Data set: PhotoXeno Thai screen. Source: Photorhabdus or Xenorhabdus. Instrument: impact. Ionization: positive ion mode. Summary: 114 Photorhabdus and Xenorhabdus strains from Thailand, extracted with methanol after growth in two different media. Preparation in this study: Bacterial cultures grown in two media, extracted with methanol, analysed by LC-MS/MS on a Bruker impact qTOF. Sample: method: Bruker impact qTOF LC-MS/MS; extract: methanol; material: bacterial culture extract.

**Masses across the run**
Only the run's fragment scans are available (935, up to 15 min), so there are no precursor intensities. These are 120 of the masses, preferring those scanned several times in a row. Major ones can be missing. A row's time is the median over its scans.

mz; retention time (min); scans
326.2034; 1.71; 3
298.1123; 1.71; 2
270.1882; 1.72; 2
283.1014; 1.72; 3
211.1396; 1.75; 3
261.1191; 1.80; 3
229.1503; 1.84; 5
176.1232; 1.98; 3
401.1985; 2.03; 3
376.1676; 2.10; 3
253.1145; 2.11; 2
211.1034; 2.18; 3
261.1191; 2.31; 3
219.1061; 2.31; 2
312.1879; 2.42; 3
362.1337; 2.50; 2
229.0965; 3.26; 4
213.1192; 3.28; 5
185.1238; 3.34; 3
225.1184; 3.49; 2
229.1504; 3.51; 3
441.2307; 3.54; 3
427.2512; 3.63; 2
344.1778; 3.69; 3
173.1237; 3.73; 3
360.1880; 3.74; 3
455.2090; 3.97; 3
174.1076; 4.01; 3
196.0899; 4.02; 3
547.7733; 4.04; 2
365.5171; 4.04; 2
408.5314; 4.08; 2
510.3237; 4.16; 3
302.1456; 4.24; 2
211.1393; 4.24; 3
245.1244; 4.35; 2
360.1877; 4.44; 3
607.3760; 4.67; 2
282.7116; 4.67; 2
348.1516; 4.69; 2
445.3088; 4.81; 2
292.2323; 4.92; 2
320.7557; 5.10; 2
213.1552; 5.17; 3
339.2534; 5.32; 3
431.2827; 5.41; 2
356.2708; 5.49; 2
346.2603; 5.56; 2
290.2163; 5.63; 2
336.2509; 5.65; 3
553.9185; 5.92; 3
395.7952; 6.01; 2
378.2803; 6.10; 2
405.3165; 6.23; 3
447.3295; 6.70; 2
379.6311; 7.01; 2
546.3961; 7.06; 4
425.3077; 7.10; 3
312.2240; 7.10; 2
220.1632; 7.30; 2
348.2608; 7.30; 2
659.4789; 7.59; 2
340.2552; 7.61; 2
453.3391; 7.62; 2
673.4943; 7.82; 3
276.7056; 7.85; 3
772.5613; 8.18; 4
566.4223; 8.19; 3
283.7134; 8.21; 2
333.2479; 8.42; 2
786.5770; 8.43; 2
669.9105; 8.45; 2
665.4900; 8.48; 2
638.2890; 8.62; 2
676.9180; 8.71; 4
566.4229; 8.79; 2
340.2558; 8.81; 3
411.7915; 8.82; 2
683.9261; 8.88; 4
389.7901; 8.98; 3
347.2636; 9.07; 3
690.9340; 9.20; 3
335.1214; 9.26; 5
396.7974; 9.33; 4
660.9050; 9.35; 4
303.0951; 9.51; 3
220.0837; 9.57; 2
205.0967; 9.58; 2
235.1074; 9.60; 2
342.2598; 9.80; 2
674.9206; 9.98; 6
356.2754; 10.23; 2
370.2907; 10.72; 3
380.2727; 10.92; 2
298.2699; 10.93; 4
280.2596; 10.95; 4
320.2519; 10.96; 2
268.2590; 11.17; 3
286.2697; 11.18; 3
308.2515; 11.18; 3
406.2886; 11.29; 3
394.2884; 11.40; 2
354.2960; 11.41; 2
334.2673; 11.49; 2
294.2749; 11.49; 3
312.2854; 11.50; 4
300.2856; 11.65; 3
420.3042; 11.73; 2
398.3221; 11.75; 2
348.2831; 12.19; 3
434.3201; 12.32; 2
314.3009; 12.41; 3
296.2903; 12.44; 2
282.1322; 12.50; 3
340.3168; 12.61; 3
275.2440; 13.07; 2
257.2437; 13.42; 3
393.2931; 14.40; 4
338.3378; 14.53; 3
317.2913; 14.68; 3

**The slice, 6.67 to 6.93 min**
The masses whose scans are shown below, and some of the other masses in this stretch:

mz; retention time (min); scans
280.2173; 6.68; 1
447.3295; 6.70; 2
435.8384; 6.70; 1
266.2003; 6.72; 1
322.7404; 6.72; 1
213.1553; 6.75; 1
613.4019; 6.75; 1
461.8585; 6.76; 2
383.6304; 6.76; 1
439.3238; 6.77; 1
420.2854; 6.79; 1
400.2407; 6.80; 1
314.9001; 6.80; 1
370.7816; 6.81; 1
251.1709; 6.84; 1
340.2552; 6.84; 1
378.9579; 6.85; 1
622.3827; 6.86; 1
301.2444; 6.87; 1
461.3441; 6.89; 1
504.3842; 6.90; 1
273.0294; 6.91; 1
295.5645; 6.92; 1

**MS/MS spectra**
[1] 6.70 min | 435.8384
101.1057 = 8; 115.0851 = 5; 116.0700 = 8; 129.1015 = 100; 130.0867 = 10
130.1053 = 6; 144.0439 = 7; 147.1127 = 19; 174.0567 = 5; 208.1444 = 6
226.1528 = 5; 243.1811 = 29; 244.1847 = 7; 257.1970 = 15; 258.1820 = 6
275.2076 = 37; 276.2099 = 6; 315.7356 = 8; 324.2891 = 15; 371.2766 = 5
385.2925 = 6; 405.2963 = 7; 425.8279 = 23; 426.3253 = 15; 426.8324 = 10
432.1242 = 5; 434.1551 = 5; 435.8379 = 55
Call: By mass alone: 116.0700 C5H10NO2+, 115.0851 C5H11N2O+, 101.1057 C5H13N2+. No confident formula. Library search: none.

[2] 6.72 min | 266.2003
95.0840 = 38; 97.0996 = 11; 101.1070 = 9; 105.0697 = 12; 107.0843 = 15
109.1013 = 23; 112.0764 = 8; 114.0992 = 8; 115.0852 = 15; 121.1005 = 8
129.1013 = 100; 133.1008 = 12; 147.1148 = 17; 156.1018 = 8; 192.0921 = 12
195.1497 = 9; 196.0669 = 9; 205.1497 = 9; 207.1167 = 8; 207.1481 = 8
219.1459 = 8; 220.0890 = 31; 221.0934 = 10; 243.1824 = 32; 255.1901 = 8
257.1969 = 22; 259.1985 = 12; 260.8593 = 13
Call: By mass alone: 101.1070 C5H13N2+. No confident formula. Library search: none.

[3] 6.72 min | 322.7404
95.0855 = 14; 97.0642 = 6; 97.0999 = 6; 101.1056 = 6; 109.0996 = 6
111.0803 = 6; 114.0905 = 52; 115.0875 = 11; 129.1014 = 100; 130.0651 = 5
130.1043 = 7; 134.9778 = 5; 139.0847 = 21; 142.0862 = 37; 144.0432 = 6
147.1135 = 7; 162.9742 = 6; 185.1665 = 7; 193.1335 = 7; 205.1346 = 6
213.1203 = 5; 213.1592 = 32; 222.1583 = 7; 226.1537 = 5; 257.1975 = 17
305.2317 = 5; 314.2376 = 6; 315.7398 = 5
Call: By mass alone: 115.0875 C5H11N2O+, 101.1056 C5H13N2+, 97.0999 C7H13+, 95.0855 C7H11+. No confident formula. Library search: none.

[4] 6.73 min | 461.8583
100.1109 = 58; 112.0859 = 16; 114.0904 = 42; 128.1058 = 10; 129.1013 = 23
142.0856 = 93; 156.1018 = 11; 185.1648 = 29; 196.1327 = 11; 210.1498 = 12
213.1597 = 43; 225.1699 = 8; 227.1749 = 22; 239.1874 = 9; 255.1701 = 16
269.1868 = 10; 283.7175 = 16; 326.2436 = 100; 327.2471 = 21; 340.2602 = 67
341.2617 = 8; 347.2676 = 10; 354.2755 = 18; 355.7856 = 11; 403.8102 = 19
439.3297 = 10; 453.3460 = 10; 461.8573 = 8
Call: By mass alone: 100.1109 C6H14N+. No confident formula. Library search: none.

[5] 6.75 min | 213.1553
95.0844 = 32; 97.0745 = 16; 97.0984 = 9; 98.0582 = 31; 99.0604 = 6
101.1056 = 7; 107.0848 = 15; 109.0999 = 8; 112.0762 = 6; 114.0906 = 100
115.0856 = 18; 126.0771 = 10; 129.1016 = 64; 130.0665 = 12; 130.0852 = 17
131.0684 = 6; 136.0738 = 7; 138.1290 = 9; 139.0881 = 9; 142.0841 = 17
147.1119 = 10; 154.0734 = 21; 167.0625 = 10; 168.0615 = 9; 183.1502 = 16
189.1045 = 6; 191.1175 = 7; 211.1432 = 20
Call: By mass alone: 101.1056 C5H13N2+. No confident formula. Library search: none.

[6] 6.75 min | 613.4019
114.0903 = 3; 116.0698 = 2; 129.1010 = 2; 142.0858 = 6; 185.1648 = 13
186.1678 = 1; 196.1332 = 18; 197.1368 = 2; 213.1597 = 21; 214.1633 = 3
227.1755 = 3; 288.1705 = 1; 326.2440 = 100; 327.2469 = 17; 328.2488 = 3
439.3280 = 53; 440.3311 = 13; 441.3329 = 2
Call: Ion formula probably C33H53N6O5+.
Peak assignments: 213.1597 C11H21N2O2+; 196.1332 C11H18NO2+; 185.1648 C10H21N2O+; 142.0858 C7H12NO2+
Possible structures for C33H52N6O5 [M+H]+ (probability): 0.12 CNC(C(=O)NC(C(=O)N(C)C(C(=O)N(C)C(C(=O)NCC(=O)c1c[nH]c2ccccc12)C(C)C)C(C)C)C(C)C)C(C)C (in silico); 0.88 something else

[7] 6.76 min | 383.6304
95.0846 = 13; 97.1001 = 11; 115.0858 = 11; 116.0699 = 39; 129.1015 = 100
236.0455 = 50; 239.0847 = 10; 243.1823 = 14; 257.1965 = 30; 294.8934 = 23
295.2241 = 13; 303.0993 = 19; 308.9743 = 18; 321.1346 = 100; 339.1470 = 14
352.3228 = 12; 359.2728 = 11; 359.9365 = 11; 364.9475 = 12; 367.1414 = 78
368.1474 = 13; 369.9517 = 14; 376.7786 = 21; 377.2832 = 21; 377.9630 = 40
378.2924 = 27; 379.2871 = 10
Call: By mass alone: 116.0699 C5H10NO2+, 115.0858 C5H11N2O+, 97.1001 C7H13+. No confident formula. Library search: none.

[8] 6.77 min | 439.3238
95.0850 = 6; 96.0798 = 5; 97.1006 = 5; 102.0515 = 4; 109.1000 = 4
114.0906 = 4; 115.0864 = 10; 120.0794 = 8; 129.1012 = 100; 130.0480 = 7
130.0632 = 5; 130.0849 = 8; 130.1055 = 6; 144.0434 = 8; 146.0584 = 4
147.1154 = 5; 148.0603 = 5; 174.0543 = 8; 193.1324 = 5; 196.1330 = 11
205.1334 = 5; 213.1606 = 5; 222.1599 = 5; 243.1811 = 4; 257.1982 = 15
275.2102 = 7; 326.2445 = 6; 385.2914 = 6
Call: By mass alone: 115.0864 C5H11N2O+, 97.1006 C7H13+. No confident formula. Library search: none.

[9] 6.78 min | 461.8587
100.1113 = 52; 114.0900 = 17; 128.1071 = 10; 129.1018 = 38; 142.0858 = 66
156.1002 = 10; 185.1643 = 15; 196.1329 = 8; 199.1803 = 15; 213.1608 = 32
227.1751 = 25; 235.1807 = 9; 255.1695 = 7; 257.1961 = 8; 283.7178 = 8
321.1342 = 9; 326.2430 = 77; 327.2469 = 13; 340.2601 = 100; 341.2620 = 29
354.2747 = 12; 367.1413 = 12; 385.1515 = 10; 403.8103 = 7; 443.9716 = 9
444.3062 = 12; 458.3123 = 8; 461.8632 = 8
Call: By mass alone: 100.1113 C6H14N+. No confident formula. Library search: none.

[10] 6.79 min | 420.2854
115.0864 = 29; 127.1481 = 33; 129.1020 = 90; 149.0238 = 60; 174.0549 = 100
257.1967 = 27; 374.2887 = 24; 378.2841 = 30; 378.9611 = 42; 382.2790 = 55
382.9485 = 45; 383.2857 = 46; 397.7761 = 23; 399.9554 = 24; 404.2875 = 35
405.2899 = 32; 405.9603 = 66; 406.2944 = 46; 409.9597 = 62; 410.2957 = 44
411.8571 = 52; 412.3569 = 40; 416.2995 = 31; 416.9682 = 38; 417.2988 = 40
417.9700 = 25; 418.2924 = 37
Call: By mass alone: 127.1481 C9H19+, 115.0864 C5H11N2O+. No confident formula. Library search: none.

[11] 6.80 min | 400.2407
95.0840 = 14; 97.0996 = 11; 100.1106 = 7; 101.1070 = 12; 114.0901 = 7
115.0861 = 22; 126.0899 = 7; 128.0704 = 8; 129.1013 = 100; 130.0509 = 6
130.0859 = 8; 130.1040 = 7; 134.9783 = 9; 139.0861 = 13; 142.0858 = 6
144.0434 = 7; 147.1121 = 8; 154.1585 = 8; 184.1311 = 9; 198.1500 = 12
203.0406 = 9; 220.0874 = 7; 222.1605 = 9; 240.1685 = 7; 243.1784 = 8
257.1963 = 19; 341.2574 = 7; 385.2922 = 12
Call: By mass alone: 154.1585 C10H20N+, 115.0861 C5H11N2O+, 101.1070 C5H13N2+, 100.1106 C6H14N+, 97.0996 C7H13+. No confident formula. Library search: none.

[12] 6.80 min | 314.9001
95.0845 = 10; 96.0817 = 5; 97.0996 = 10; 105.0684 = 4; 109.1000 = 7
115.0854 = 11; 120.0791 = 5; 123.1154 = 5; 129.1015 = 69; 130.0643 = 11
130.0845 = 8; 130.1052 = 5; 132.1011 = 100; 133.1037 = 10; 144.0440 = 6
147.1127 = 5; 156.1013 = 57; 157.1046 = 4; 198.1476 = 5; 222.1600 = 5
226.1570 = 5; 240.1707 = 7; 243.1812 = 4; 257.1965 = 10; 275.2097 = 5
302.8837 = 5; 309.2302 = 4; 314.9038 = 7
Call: By mass alone: 97.0996 C7H13+. No confident formula. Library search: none.

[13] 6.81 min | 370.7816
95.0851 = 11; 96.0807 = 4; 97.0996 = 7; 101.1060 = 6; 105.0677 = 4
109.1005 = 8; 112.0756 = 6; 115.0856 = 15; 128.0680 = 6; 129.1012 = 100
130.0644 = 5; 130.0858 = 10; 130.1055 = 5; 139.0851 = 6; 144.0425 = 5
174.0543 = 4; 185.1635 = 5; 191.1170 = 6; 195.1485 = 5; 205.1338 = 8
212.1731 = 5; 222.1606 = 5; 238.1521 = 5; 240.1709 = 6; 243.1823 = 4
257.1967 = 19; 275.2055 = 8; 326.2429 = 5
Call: By mass alone: 115.0856 C5H11N2O+, 101.1060 C5H13N2+, 97.0996 C7H13+. No confident formula. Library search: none.

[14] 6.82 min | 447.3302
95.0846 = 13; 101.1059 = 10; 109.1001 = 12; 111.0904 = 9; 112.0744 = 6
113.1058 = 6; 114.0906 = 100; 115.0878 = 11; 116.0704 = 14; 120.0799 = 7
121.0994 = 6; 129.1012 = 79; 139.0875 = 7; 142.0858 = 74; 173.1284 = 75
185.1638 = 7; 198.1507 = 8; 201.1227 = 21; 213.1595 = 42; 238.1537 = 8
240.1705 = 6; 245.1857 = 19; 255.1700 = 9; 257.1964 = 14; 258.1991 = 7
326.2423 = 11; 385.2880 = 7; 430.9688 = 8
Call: By mass alone: 139.0875 C7H11N2O+, 116.0704 C5H10NO2+, 115.0878 C5H11N2O+, 113.1058 C6H13N2+, 101.1059 C5H13N2+. Tentative formulas, best first: C25H43N4O3+ 0.12. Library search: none.

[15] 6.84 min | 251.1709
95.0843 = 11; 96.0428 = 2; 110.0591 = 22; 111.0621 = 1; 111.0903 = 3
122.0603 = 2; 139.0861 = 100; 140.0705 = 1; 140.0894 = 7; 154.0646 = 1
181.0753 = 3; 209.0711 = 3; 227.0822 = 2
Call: Tentative formulas, best first: C14H23N2O2+ 0.30. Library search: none.

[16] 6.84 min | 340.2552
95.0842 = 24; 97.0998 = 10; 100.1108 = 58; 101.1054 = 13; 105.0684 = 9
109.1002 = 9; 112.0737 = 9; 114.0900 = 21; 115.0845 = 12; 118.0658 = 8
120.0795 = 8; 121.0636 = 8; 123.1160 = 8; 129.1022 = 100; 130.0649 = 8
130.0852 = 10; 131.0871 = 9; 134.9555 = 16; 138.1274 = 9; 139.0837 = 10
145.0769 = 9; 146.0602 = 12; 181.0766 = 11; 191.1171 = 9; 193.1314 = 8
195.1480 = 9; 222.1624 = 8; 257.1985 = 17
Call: By mass alone: 115.0845 C5H11N2O+, 101.1054 C5H13N2+, 100.1108 C6H14N+, 97.0998 C7H13+. Tentative formulas, best first: C18H34N3O3+ 0.13. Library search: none.

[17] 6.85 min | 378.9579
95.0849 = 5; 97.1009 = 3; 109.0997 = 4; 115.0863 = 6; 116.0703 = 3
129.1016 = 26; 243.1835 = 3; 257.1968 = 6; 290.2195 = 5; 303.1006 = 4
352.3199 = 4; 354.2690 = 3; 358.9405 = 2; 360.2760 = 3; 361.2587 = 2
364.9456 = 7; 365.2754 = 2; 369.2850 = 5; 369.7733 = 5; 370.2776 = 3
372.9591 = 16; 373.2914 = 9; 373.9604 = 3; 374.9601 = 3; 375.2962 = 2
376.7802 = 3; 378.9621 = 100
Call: By mass alone: 116.0703 C5H10NO2+, 115.0863 C5H11N2O+, 97.1009 C7H13+. No confident formula. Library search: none.

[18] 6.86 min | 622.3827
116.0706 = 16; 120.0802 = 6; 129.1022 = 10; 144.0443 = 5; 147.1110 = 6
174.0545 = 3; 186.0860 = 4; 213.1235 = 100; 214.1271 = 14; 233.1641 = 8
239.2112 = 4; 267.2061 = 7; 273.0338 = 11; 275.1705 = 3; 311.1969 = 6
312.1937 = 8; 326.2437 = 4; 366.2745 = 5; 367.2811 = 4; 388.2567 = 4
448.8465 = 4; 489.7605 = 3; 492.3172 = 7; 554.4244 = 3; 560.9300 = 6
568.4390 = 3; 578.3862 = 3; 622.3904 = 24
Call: Ion formula probably C31H52N5O8+.
Peak assignments: 312.1937 C20H26NO2+; 239.2112 C14H27N2O+; 233.1641 C14H21N2O+; 213.1235 C10H17N2O3+; 147.1110 C6H15N2O2+; 144.0443 C9H6NO+; 120.0802 C8H10N+; 116.0706 C5H10NO2+

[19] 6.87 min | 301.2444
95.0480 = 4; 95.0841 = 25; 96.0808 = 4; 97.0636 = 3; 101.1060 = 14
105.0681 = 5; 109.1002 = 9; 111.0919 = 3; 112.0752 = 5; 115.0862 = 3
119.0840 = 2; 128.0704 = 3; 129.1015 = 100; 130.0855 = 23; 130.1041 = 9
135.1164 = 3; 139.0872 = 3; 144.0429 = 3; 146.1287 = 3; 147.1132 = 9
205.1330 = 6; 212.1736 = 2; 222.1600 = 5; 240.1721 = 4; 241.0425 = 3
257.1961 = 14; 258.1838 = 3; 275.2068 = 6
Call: Tentatively Lys-C10:0, CCCCCCCCCC(=O)NC(CCCCN)C(=O)O (C16H32N2O3, [M+H]+). A better scan would help confirm this.
Peak assignments: 147.1132 C6H15N2O2+; 130.0855 C6H12NO2+; 112.0752 C6H10NO+; 109.1002 C8H13+; 105.0681 C8H9+; 101.1060 C5H13N2+; 95.0841 C7H11+
Possible structures for C16H32N2O3 [M+H]+ (probability): 0.63 Lys-C10:0, CCCCCCCCCC(=O)NC(CCCCN)C(=O)O; 0.37 something else

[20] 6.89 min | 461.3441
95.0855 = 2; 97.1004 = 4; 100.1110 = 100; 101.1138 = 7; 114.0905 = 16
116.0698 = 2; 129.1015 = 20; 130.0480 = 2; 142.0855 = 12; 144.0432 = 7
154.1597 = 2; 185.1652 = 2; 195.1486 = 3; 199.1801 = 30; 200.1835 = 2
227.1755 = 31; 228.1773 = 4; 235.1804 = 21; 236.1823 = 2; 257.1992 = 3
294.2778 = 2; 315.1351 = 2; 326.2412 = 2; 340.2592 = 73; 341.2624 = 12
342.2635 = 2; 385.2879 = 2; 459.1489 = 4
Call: Ion C26H45N4O3+, likely [M+H]+ of C26H44N4O3; structure open.
Peak assignments: 235.1804 C14H23N2O+; 199.1801 C11H23N2O+; 144.0432 C9H6NO+; 142.0855 C7H12NO2+; 114.0905 C6H12NO+; 100.1110 C6H14N+

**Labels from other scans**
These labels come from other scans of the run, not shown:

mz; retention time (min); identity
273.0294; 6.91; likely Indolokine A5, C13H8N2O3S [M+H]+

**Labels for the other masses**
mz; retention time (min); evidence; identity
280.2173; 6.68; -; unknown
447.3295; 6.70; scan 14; unknown
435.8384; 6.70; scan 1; unknown
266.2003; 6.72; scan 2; unknown
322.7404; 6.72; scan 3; unknown
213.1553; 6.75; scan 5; unknown
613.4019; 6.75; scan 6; tentatively C33H53N6O5+
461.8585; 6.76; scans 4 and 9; unknown
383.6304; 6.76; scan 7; unknown
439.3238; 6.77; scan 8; unknown
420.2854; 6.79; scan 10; unknown
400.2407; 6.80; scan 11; unknown
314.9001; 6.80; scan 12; unknown
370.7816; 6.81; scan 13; unknown
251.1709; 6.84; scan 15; unknown
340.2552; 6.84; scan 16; unknown
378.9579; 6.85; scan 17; unknown
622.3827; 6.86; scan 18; tentatively C31H52N5O8+
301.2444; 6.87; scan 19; tentatively Lys-C10:0, C16H32N2O3 [M+H]+
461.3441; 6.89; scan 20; probably C26H44N4O3 [M+H]+
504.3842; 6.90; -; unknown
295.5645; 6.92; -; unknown